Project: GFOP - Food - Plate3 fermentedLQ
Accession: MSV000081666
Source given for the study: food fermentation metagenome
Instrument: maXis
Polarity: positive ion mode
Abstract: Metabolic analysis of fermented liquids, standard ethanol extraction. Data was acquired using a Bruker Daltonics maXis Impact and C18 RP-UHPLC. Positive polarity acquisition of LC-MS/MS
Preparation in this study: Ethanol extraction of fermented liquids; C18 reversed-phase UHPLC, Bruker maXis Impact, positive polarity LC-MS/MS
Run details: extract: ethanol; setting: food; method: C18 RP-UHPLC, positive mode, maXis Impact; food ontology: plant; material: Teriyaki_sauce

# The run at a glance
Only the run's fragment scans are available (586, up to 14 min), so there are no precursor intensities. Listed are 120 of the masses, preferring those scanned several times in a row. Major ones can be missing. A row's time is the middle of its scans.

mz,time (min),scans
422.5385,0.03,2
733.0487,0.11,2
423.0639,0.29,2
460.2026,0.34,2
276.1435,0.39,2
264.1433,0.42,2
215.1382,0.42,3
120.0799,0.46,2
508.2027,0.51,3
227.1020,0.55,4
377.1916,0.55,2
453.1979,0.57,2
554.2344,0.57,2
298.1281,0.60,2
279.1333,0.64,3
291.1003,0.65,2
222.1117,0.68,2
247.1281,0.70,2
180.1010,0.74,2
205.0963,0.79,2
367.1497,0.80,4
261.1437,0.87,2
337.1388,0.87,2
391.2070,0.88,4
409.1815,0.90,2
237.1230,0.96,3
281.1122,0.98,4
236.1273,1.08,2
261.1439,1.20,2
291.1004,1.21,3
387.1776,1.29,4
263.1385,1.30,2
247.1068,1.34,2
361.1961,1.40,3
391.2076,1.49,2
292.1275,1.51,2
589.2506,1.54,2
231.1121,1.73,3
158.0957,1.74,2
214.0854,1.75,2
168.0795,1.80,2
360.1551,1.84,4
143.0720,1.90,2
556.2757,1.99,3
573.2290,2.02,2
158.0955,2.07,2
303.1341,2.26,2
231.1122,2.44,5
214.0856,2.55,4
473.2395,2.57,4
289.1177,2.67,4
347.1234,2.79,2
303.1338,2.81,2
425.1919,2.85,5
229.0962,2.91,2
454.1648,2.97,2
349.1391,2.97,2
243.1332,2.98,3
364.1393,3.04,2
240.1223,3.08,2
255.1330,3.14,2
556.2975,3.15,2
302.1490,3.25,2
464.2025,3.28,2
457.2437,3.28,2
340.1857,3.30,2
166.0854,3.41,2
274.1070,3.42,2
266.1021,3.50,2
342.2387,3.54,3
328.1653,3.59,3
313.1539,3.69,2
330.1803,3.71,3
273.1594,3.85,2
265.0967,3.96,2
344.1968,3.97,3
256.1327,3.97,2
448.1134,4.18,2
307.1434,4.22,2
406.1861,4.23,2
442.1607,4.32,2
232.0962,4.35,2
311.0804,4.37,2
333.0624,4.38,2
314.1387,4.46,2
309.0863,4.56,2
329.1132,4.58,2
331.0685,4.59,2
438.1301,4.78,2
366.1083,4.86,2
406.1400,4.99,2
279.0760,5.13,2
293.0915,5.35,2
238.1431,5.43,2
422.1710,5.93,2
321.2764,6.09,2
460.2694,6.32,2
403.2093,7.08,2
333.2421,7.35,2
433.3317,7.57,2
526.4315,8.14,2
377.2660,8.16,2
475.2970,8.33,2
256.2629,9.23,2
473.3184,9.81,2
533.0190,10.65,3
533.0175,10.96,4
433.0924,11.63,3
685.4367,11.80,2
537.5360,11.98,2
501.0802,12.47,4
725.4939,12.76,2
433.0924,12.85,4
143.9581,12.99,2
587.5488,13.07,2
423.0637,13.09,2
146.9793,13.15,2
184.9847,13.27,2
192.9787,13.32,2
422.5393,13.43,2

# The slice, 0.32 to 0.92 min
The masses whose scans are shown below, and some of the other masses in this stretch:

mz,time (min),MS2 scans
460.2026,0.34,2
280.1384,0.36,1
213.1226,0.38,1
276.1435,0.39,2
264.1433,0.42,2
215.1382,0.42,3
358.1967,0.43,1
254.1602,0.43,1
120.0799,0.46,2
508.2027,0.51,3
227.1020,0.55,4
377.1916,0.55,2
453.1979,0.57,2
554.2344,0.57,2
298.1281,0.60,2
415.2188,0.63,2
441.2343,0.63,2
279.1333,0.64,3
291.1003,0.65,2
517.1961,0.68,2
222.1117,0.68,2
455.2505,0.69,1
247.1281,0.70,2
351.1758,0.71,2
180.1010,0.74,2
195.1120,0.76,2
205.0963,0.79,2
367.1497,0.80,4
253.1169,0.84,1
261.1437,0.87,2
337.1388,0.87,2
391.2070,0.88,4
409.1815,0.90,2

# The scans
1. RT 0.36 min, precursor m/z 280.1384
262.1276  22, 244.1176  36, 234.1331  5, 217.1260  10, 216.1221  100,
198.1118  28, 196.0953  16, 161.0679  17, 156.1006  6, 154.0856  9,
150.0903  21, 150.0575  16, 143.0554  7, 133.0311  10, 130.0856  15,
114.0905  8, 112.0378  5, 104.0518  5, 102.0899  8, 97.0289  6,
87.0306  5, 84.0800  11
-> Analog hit: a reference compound | CC(C)(C)C(N)C(=O)OCC(=O)C(O)C(O)C(O)CO | [M+H]+ | delta -14.0157 | -CH2. So [M+H]+ of C11H21NO7. Treat the relationship as a lead only.
Peak formulas, by exact mass:
- m/z 84.0800 C5H10N+
- m/z 102.0899 C5H12NO+
- m/z 114.0905 C6H12NO+
- m/z 130.0856 C6H12NO2+
- m/z 150.0903 C9H12NO+
- m/z 154.0856 C8H12NO2+
- m/z 156.1006 C8H14NO2+
- m/z 196.0953 C10H14NO3+
- m/z 198.1118 C10H16NO3+
- m/z 216.1221 C10H18NO4+ (loss of CH2O2 + H2O)
- m/z 234.1331 C10H20NO5+ (loss of CH2O2)
- m/z 244.1176 C11H18NO5+ (loss of 2 H2O)
- m/z 262.1276 C11H20NO6+ (loss of H2O)

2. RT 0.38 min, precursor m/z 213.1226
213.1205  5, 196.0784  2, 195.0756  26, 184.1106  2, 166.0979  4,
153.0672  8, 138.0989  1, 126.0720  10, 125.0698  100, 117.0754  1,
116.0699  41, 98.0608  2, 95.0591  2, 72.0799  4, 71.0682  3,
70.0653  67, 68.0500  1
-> Likely formula C10H16N2O3 ([M+H]+, ion C10H17N2O3+).
Candidates for C10H16N2O3 [M+H]+, with the chance of each:
- 0.22 Pro-Pro, O=C(O)C1CCCN1C(=O)C1CCCN1
- 0.78 none of these
Peak formulas, by exact mass:
- m/z 70.0653 C4H8N+
- m/z 116.0699 C5H10NO2+ (loss of C5H7NO)
- m/z 125.0698 C6H9N2O+ (loss of C4H8O2)
- m/z 213.1205 precursor

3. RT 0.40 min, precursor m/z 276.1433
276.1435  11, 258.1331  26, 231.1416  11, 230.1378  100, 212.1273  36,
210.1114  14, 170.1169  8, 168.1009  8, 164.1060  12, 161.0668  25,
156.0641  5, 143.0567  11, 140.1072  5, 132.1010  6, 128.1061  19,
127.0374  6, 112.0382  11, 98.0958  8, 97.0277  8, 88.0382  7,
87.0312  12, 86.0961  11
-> Composition C12H22NO6+; not identified further.
Peak formulas, by exact mass:
- m/z 86.0961 C5H12N+
- m/z 88.0382 C3H6NO2+
- m/z 97.0277 C5H5O2+
- m/z 98.0958 C6H12N+
- m/z 112.0382 C5H6NO2+
- m/z 127.0374 C6H7O3+
- m/z 128.1061 C7H14NO+
- m/z 132.1010 C6H14NO2+
- m/z 140.1072 C8H14NO+
- m/z 156.0641 C7H10NO3+
- m/z 164.1060 C10H14NO+
- m/z 168.1009 C9H14NO2+
- m/z 170.1169 C9H16NO2+
- m/z 210.1114 C11H16NO3+
- m/z 212.1273 C11H18NO3+ (loss of CH2O2 + H2O)
- m/z 230.1378 C11H20NO4+ (loss of CH2O2)
- m/z 258.1331 C12H20NO5+ (loss of H2O)
- m/z 276.1435 precursor

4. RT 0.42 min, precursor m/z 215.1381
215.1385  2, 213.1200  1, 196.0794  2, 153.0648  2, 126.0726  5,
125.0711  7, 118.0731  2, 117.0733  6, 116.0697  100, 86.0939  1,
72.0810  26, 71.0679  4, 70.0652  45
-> [M+H]+, C10H18N2O3, CC(C)C(N)C(=O)N1CCCC1C(=O)O, Valylproline [level 2].
Peak formulas, by exact mass:
- m/z 70.0652 C4H8N+ pyrrolinium (proline/pyrrolidine immonium)
- m/z 72.0810 C4H10N+ valine immonium
- m/z 116.0697 C5H10NO2+ (piece *N1CCCC1C(=O)O)
- m/z 125.0711 C6H9N2O+ (loss of C4H10O2)
- m/z 215.1385 precursor

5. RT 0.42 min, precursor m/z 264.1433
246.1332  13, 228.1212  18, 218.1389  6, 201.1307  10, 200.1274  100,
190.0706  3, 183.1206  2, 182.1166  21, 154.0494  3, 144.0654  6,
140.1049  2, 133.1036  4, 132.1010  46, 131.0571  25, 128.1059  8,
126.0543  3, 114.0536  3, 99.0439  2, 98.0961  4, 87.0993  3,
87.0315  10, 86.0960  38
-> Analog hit: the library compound | CC(C)(C)C(N)C(=O)OCC(=O)C(O)C(O)C(O)CO | [M+H]+ | delta -30.0106 | -CH2O. Ion C11H22NO6+, neutral C11H21NO6. The scaffold is a hypothesis.
Peak formulas, by exact mass:
- m/z 86.0960 C5H12N+
- m/z 98.0961 C6H12N+
- m/z 126.0543 C6H8NO2+
- m/z 128.1059 C7H14NO+
- m/z 132.1010 C6H14NO2+
- m/z 182.1166 C10H16NO2+
- m/z 200.1274 C10H18NO3+ (loss of CH2O2 + H2O)
- m/z 228.1212 C11H18NO4+ (loss of 2 H2O)
- m/z 246.1332 C11H20NO5+ (loss of H2O)

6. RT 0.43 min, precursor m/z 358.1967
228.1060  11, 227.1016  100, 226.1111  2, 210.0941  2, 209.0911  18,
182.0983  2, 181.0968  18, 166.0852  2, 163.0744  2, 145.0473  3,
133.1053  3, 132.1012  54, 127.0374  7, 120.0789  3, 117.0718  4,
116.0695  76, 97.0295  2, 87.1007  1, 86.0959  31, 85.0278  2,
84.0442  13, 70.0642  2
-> Likely formula C16H27N3O6 ([M+H]+, ion C16H28N3O6+).
Peak formulas, by exact mass:
- m/z 84.0442 C4H6NO+
- m/z 86.0959 C5H12N+
- m/z 116.0695 C5H10NO2+
- m/z 127.0374 C6H7O3+
- m/z 132.1012 C6H14NO2+
- m/z 181.0968 C9H13N2O2+
- m/z 209.0911 C10H13N2O3+
- m/z 227.1016 C10H15N2O4+

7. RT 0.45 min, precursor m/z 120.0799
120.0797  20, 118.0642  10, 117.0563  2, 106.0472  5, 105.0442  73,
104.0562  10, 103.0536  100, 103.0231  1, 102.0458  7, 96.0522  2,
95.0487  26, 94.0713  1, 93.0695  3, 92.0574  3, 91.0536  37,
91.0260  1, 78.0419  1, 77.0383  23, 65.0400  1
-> Composition C8H10N+; not identified further.
Peak formulas, by exact mass:
- m/z 77.0383 C6H5+ (loss of C2H5N)
- m/z 91.0536 C7H7+ (loss of CH3N)
- m/z 103.0536 C8H7+ (loss of NH3)
- m/z 120.0797 precursor

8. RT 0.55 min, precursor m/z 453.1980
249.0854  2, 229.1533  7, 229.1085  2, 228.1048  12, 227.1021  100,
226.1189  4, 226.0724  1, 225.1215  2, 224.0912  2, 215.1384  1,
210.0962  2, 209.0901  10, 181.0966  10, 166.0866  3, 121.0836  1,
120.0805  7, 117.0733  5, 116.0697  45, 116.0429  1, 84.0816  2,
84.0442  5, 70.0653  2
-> Composition C20H29N4O8+; not identified further.
Peak formulas, by exact mass:
- m/z 84.0442 C4H6NO+
- m/z 116.0697 C5H10NO2+
- m/z 120.0805 C8H10N+
- m/z 181.0966 C9H13N2O2+
- m/z 209.0901 C10H13N2O3+
- m/z 227.1021 C10H15N2O4+
- m/z 229.1533 C11H21N2O3+

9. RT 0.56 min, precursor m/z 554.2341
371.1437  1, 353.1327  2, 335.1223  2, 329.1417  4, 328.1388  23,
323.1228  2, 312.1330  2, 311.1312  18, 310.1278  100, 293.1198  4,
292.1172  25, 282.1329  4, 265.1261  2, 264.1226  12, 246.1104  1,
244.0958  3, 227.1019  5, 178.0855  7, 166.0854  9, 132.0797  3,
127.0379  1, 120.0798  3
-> Tentative formulas, best first: C28H37NNaO9+ 0.16.

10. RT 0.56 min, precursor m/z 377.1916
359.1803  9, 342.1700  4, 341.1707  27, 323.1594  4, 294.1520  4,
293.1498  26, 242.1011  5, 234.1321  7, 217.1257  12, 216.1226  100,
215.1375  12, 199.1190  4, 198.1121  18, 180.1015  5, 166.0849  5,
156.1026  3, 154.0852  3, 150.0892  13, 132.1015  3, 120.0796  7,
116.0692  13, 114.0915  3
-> Likely formula C16H28N2O8 ([M+H]+, ion C16H29N2O8+).
Candidates for C16H28N2O8 [M+H]+, with the chance of each:
- 0.14 CC(C)C(NCC(=O)C(O)C(O)C(O)CO)C(=O)N1CCCC1C(=O)O (in silico)
- 0.86 none of these
Peak formulas, by exact mass:
- m/z 116.0692 C5H10NO2+
- m/z 120.0796 C8H10N+
- m/z 166.0849 C9H12NO2+
- m/z 180.1015 C10H14NO2+
- m/z 198.1121 C10H16NO3+
- m/z 215.1375 C10H19N2O3+
- m/z 216.1226 C10H18NO4+
- m/z 234.1321 C10H20NO5+
- m/z 242.1011 C11H16NO5+
- m/z 359.1803 C16H27N2O7+ (loss of H2O)

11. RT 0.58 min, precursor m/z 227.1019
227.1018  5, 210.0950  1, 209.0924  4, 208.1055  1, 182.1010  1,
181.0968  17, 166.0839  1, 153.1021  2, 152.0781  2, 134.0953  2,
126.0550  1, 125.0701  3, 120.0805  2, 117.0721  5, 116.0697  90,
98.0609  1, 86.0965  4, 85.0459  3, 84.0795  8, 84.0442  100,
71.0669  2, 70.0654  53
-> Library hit: PyroGlu-Pro; C10H14N2O4; [M+H]+; O=C1CCC(C(=O)N2CCCC2C(=O)O)N1.
Peak formulas, by exact mass:
- m/z 70.0654 C4H8N+ pyrrolinium (proline/pyrrolidine immonium)
- m/z 84.0442 C4H6NO+ (piece *C1CCC(=O)N1)
- m/z 84.0795 C5H10N+
- m/z 86.0965 C5H12N+
- m/z 116.0697 C5H10NO2+
- m/z 120.0805 C8H10N+
- m/z 126.0550 C6H8NO2+
- m/z 181.0968 C9H13N2O2+ (loss of CH2O2)
- m/z 227.1018 precursor

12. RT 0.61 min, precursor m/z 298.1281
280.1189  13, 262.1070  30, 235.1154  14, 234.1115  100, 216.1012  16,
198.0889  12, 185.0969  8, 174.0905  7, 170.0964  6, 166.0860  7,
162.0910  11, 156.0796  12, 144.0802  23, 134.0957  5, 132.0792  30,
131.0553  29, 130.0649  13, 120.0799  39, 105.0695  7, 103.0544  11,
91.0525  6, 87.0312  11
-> Likely formula C14H19NO6 ([M+H]+, ion C14H20NO6+).
Candidates for C14H19NO6 [M+H]+, with the chance of each:
- 0.28 O=C(O)C(Cc1ccccc1)NCC1(O)OCC(O)C1O
- 0.05 O=CC(NC(Cc1ccccc1)C(=O)O)C(O)C(O)CO (in silico)
- 0.03 O=C(O)C(Cc1ccccc1)N=CC(O)C(O)C(O)CO (in silico)
- 0.64 none of these
Peak formulas, by exact mass:
- m/z 103.0544 C8H7+
- m/z 105.0695 C8H9+
- m/z 120.0799 C8H10N+
- m/z 130.0649 C9H8N+
- m/z 132.0792 C9H10N+
- m/z 134.0957 C9H12N+
- m/z 144.0802 C10H10N+
- m/z 156.0796 C11H10N+
- m/z 162.0910 C10H12NO+
- m/z 166.0860 C9H12NO2+
- m/z 170.0964 C12H12N+
- m/z 174.0905 C11H12NO+
- m/z 216.1012 C13H14NO2+
- m/z 234.1115 C13H16NO3+ (loss of CH2O2 + H2O)
- m/z 262.1070 C14H16NO4+ (loss of 2 H2O)

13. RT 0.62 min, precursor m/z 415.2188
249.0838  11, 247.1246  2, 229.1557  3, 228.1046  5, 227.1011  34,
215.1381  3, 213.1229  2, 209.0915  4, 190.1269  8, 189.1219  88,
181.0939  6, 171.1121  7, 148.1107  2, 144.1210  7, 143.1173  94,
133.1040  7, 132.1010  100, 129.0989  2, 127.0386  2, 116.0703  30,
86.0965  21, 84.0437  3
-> Likely formula C18H30N4O7 ([M+H]+, ion C18H31N4O7+).
Peak formulas, by exact mass:
- m/z 86.0965 C5H12N+
- m/z 116.0703 C5H10NO2+
- m/z 132.1010 C6H14NO2+
- m/z 143.1173 C7H15N2O+
- m/z 171.1121 C8H15N2O2+
- m/z 189.1219 C8H17N2O3+
- m/z 209.0915 C10H13N2O3+
- m/z 227.1011 C10H15N2O4+

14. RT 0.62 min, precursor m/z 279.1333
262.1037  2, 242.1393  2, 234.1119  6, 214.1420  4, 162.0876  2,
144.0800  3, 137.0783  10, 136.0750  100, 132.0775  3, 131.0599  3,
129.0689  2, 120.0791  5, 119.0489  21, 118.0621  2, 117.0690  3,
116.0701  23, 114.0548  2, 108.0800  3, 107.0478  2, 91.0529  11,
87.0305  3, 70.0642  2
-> Composition C14H19N2O4+; not identified further. May be an in-source fragment.
Peak formulas, by exact mass:
- m/z 91.0529 C7H7+
- m/z 116.0701 C5H10NO2+
- m/z 119.0489 C8H7O+
- m/z 136.0750 C8H10NO+
- m/z 234.1119 C13H16NO3+ (loss of CH3NO)

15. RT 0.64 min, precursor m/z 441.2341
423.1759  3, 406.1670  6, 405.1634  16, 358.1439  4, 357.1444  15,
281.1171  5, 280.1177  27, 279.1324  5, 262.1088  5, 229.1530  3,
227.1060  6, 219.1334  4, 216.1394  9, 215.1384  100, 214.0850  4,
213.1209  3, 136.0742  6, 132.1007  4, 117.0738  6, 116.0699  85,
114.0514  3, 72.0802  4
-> Likely formula C20H32N4O7 ([M+H]+, ion C20H33N4O7+).
Peak formulas, by exact mass:
- m/z 72.0802 C4H10N+
- m/z 116.0699 C5H10NO2+
- m/z 132.1007 C6H14NO2+
- m/z 136.0742 C8H10NO+
- m/z 215.1384 C10H19N2O3+
- m/z 219.1334 C9H19N2O4+
- m/z 227.1060 C15H15O2+
- m/z 279.1324 C14H19N2O4+
- m/z 280.1177 C14H18NO5+
- m/z 281.1171 C18H17O3+

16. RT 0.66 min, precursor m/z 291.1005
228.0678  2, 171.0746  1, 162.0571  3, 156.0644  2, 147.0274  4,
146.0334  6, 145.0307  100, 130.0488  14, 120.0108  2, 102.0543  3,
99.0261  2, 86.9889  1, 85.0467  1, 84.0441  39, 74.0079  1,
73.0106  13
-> Level 2: Glutamyl-S-allylcysteine | C11H18N2O5S | [M+H]+ | C=CCSCC(NC(=O)CCC(N)C(=O)O)C(=O)O.
Peak formulas, by exact mass:
- m/z 73.0106 C3H5S+
- m/z 84.0441 C4H6NO+
- m/z 99.0261 C5H7S+
- m/z 120.0108 C3H6NO2S+
- m/z 130.0488 C5H8NO3+ (piece *C(=O)CCC(N)C(=O)O)
- m/z 145.0307 C6H9O2S+ (piece *C(CSCC=C)C(=O)O)
- m/z 156.0644 C7H10NO3+
- m/z 162.0571 C6H12NO2S+ (piece *NC(CSCC=C)C(=O)O)
- m/z 228.0678 C10H14NO3S+ (loss of CH5NO2)

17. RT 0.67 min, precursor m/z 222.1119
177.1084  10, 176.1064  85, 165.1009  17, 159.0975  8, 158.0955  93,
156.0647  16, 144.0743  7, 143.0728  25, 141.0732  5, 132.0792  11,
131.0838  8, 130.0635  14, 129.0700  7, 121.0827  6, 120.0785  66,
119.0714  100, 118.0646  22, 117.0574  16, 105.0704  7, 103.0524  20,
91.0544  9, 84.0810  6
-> Best ion formula, uncertain: C12H16NO3+. The call may need more than this one scan.
Candidates for C12H15NO3 [M+H]+, with the chance of each:
- 0.45 2-(2-oxopropylamino)-3-phenylpropanoic acid, CC(=O)CNC(Cc1ccccc1)C(=O)O
- 0.55 none of these
Peak formulas, by exact mass:
- m/z 84.0810 C5H10N+
- m/z 91.0544 C7H7+
- m/z 117.0574 C8H7N+•
- m/z 118.0646 C8H8N+
- m/z 119.0714 C8H9N+•
- m/z 129.0700 C10H9+ (loss of C2H7NO3)
- m/z 130.0635 C9H8N+ (loss of C3H8O3)
- m/z 131.0838 C10H11+ (loss of C2H5NO3)
- m/z 132.0792 C9H10N+ (loss of C3H6O3)
- m/z 143.0728 C10H9N+•
- m/z 156.0647 C7H10NO3+ (loss of C5H6)
- m/z 158.0955 C11H12N+ (loss of CH2O2 + H2O)
- m/z 176.1064 C11H14NO+ (loss of CH2O2)

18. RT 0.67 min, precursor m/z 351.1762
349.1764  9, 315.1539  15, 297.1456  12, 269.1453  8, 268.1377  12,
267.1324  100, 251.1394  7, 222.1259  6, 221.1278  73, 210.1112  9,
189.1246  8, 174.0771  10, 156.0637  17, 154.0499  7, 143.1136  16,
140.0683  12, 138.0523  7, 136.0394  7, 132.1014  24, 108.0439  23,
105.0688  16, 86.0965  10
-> Likely formula C14H26N2O8 ([M+H]+, ion C14H27N2O8+).
Peak formulas, by exact mass:
- m/z 86.0965 C5H12N+
- m/z 105.0688 C8H9+
- m/z 108.0439 C6H6NO+
- m/z 132.1014 C6H14NO2+
- m/z 136.0394 C7H6NO2+
- m/z 154.0499 C7H8NO3+
- m/z 210.1112 C11H16NO3+
- m/z 221.1278 C12H17N2O2+
- m/z 267.1324 C13H19N2O4+
- m/z 315.1539 C14H23N2O6+ (loss of 2 H2O)

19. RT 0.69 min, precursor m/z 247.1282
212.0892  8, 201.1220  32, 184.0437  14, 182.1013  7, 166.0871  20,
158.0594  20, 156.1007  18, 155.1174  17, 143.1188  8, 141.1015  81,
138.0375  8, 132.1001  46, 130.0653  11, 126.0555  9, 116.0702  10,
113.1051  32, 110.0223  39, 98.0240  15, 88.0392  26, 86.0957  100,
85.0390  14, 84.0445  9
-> [M+H]+ of C10H18N2O5; a weak lead is aspartylleucine, CC(C)CC(NC(=O)C(N)CC(=O)O)C(=O)O or something close to it.
Peak formulas, by exact mass:
- m/z 84.0445 C4H6NO+
- m/z 85.0390 C3H5N2O+
- m/z 86.0957 C5H12N+
- m/z 88.0392 C3H6NO2+
- m/z 98.0240 C4H4NO2+
- m/z 110.0223 C5H4NO2+
- m/z 116.0702 C5H10NO2+
- m/z 130.0653 C9H8N+
- m/z 141.1015 C7H13N2O+
- m/z 155.1174 C8H15N2O+ (loss of C2H4O4)
- m/z 156.1007 C8H14NO2+ (loss of C2H5NO3)
- m/z 158.0594 C10H8NO+
- m/z 182.1013 C6H16NO5+ (loss of C4H3N)
- m/z 201.1220 C9H17N2O3+ (loss of CH2O2)

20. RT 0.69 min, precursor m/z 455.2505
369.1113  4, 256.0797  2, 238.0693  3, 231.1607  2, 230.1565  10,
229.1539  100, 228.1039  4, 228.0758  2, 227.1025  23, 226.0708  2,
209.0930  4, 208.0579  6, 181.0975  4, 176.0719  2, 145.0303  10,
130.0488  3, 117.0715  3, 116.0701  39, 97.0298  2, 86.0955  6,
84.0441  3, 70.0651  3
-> Fragments with one fitting formula: 116.0701 C5H10NO2+, 86.0955 C5H12N+.

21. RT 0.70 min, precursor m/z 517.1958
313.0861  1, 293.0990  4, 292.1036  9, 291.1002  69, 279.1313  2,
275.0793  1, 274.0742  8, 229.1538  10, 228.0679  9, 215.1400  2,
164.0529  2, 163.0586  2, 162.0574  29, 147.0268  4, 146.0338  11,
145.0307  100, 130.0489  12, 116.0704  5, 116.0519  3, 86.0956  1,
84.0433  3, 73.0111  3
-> Fragments with one fitting formula: 130.0489 C5H8NO3+, 116.0704 C5H10NO2+.

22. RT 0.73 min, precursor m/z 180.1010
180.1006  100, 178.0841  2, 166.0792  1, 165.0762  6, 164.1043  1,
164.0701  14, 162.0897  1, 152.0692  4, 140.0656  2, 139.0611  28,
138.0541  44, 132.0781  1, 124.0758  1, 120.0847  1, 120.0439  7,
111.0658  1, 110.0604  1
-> Likely formula C10H13NO2 ([M+H]+, ion C10H14NO2+).
Peak formulas, by exact mass:
- m/z 120.0439 C7H6NO+ (loss of C3H8O)
- m/z 138.0541 C7H8NO2+ (loss of C3H6)
- m/z 139.0611 C7H9NO2+•
- m/z 152.0692 C8H10NO2+ (loss of C2H4)
- m/z 164.0701 C9H10NO2+ (loss of CH4)
- m/z 180.1006 precursor

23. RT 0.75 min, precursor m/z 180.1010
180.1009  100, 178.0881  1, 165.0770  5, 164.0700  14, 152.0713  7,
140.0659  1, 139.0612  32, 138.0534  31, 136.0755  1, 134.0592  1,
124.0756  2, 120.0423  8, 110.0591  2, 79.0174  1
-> Precursor loses C3H6 to 138.0534. Fragments with one fitting formula: 124.0756 C7H10NO+.

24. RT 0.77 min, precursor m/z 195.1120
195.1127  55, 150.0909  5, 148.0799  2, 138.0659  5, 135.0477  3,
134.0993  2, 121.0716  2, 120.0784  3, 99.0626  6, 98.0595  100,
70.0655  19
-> Composition C10H15N2O2+; not identified further.
Peak formulas, by exact mass:
- m/z 70.0655 C4H8N+
- m/z 98.0595 C5H8NO+ (loss of C5H7NO)
- m/z 150.0909 C9H12NO+ (loss of CH3NO)
- m/z 195.1127 precursor

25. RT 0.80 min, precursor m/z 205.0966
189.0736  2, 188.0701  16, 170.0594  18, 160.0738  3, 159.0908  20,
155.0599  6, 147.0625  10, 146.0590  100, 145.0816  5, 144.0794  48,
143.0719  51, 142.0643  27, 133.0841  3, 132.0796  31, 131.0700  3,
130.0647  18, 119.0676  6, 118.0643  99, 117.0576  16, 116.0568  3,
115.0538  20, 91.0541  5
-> Tryptophan, C11H12N2O2, [M+H]+, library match (level 2). SMILES c12ccccc1[nH]cc2CC(N)C(=O)O.
Peak formulas, by exact mass:
- m/z 91.0541 C7H7+
- m/z 115.0538 C9H7+ (loss of C2H6N2O2)
- m/z 117.0576 C8H7N+•
- m/z 118.0643 C8H8N+ (piece *c1c[nH]c2ccccc12)
- m/z 130.0647 C9H8N+ indolylmethyl (quinolinium)
- m/z 132.0796 C9H10N+ (piece *Cc1c[nH]c2ccccc12)
- m/z 142.0643 C10H8N+ (loss of CH5NO2)
- m/z 143.0719 C10H9N+•
- m/z 144.0794 C10H10N+ (loss of CH3NO2)
- m/z 146.0590 C9H8NO+ (loss of C2H5NO)
- m/z 159.0908 C10H11N2+ tryptophan immonium
- m/z 170.0594 C11H8NO+ (loss of H2O + NH3)
- m/z 188.0701 C11H10NO2+ (loss of NH3)

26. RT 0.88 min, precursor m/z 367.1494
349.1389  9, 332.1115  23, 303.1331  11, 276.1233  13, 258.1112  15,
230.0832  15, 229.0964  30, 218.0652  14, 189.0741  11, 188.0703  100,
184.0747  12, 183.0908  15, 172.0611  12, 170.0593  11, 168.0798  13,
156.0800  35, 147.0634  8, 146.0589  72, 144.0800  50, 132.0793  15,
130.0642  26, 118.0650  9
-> C17H22N2O7, seen as [M+H]+. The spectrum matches 1-beta-D-Glucopyranosyl-L-tryptophan, NC(Cc1cn(C2OC(CO)C(O)C(O)C2O)c2ccccc12)C(=O)O (MSI level 2).
Peak formulas, by exact mass:
- m/z 118.0650 C8H8N+
- m/z 130.0642 C9H8N+ indolylmethyl (quinolinium)
- m/z 132.0793 C9H10N+
- m/z 144.0800 C10H10N+
- m/z 146.0589 C9H8NO+
- m/z 156.0800 C11H10N+
- m/z 168.0798 C12H10N+
- m/z 170.0593 C11H8NO+
- m/z 183.0908 C12H11N2+
- m/z 184.0747 C12H10NO+
- m/z 188.0703 C11H10NO2+
- m/z 218.0652 C8H12NO6+
- m/z 229.0964 C13H13N2O2+
- m/z 230.0832 C16H10N2+•
- m/z 258.1112 C15H16NO3+
- m/z 303.1331 C16H19N2O4+ (loss of CH2O2 + H2O)
- m/z 332.1115 C17H18NO6+ (loss of H2O + NH3)

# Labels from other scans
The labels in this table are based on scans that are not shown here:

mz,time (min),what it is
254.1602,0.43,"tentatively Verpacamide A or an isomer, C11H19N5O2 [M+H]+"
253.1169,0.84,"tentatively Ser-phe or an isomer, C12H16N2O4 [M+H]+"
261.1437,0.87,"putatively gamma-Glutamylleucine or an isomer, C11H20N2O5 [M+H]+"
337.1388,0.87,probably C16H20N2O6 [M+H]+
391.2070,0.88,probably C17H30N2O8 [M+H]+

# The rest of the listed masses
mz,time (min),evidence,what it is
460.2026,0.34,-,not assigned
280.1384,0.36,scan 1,probably C11H21NO7 [M+H]+
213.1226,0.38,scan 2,probably C10H16N2O3 [M+H]+
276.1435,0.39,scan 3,C12H22NO6+
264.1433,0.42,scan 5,probably C11H21NO6 [M+H]+
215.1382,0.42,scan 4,"putatively Valylproline, C10H18N2O3 [M+H]+"
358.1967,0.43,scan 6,probably C16H27N3O6 [M+H]+
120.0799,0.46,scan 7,C8H10N+
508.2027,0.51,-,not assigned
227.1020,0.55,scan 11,"putatively PyroGlu-Pro, C10H14N2O4 [M+H]+"
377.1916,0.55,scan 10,probably C16H28N2O8 [M+H]+
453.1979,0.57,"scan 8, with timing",probably [2M+H]+ of the molecule that gives 227.1020 (putatively PyroGlu-Pro)
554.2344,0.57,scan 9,not assigned
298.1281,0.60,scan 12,probably C14H19NO6 [M+H]+
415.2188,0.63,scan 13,probably C18H30N4O7 [M+H]+
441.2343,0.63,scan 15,probably C20H32N4O7 [M+H]+
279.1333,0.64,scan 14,C14H19N2O4+
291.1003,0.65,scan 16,"putatively Glutamyl-S-allylcysteine, C11H18N2O5S [M+H]+"
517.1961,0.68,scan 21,not assigned
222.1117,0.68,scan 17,tentatively C12H16NO3+
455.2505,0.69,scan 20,not assigned
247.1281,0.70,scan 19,"tentatively aspartylleucine or an isomer, C10H18N2O5 [M+H]+"
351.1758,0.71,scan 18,probably C14H26N2O8 [M+H]+
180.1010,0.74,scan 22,probably C10H13NO2 [M+H]+
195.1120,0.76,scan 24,C10H15N2O2+
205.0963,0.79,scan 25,"putatively Tryptophan, C11H12N2O2 [M+H]+"
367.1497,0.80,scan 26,"putatively 1-beta-D-Glucopyranosyl-L-tryptophan, C17H22N2O7 [M+H]+"
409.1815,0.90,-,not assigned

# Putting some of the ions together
- At 0.55 min, 2 masses probably come from one molecule, putatively PyroGlu-Pro (C10H14N2O4): 227.1020 [M+H]+ and 453.1979 [2M+H]+.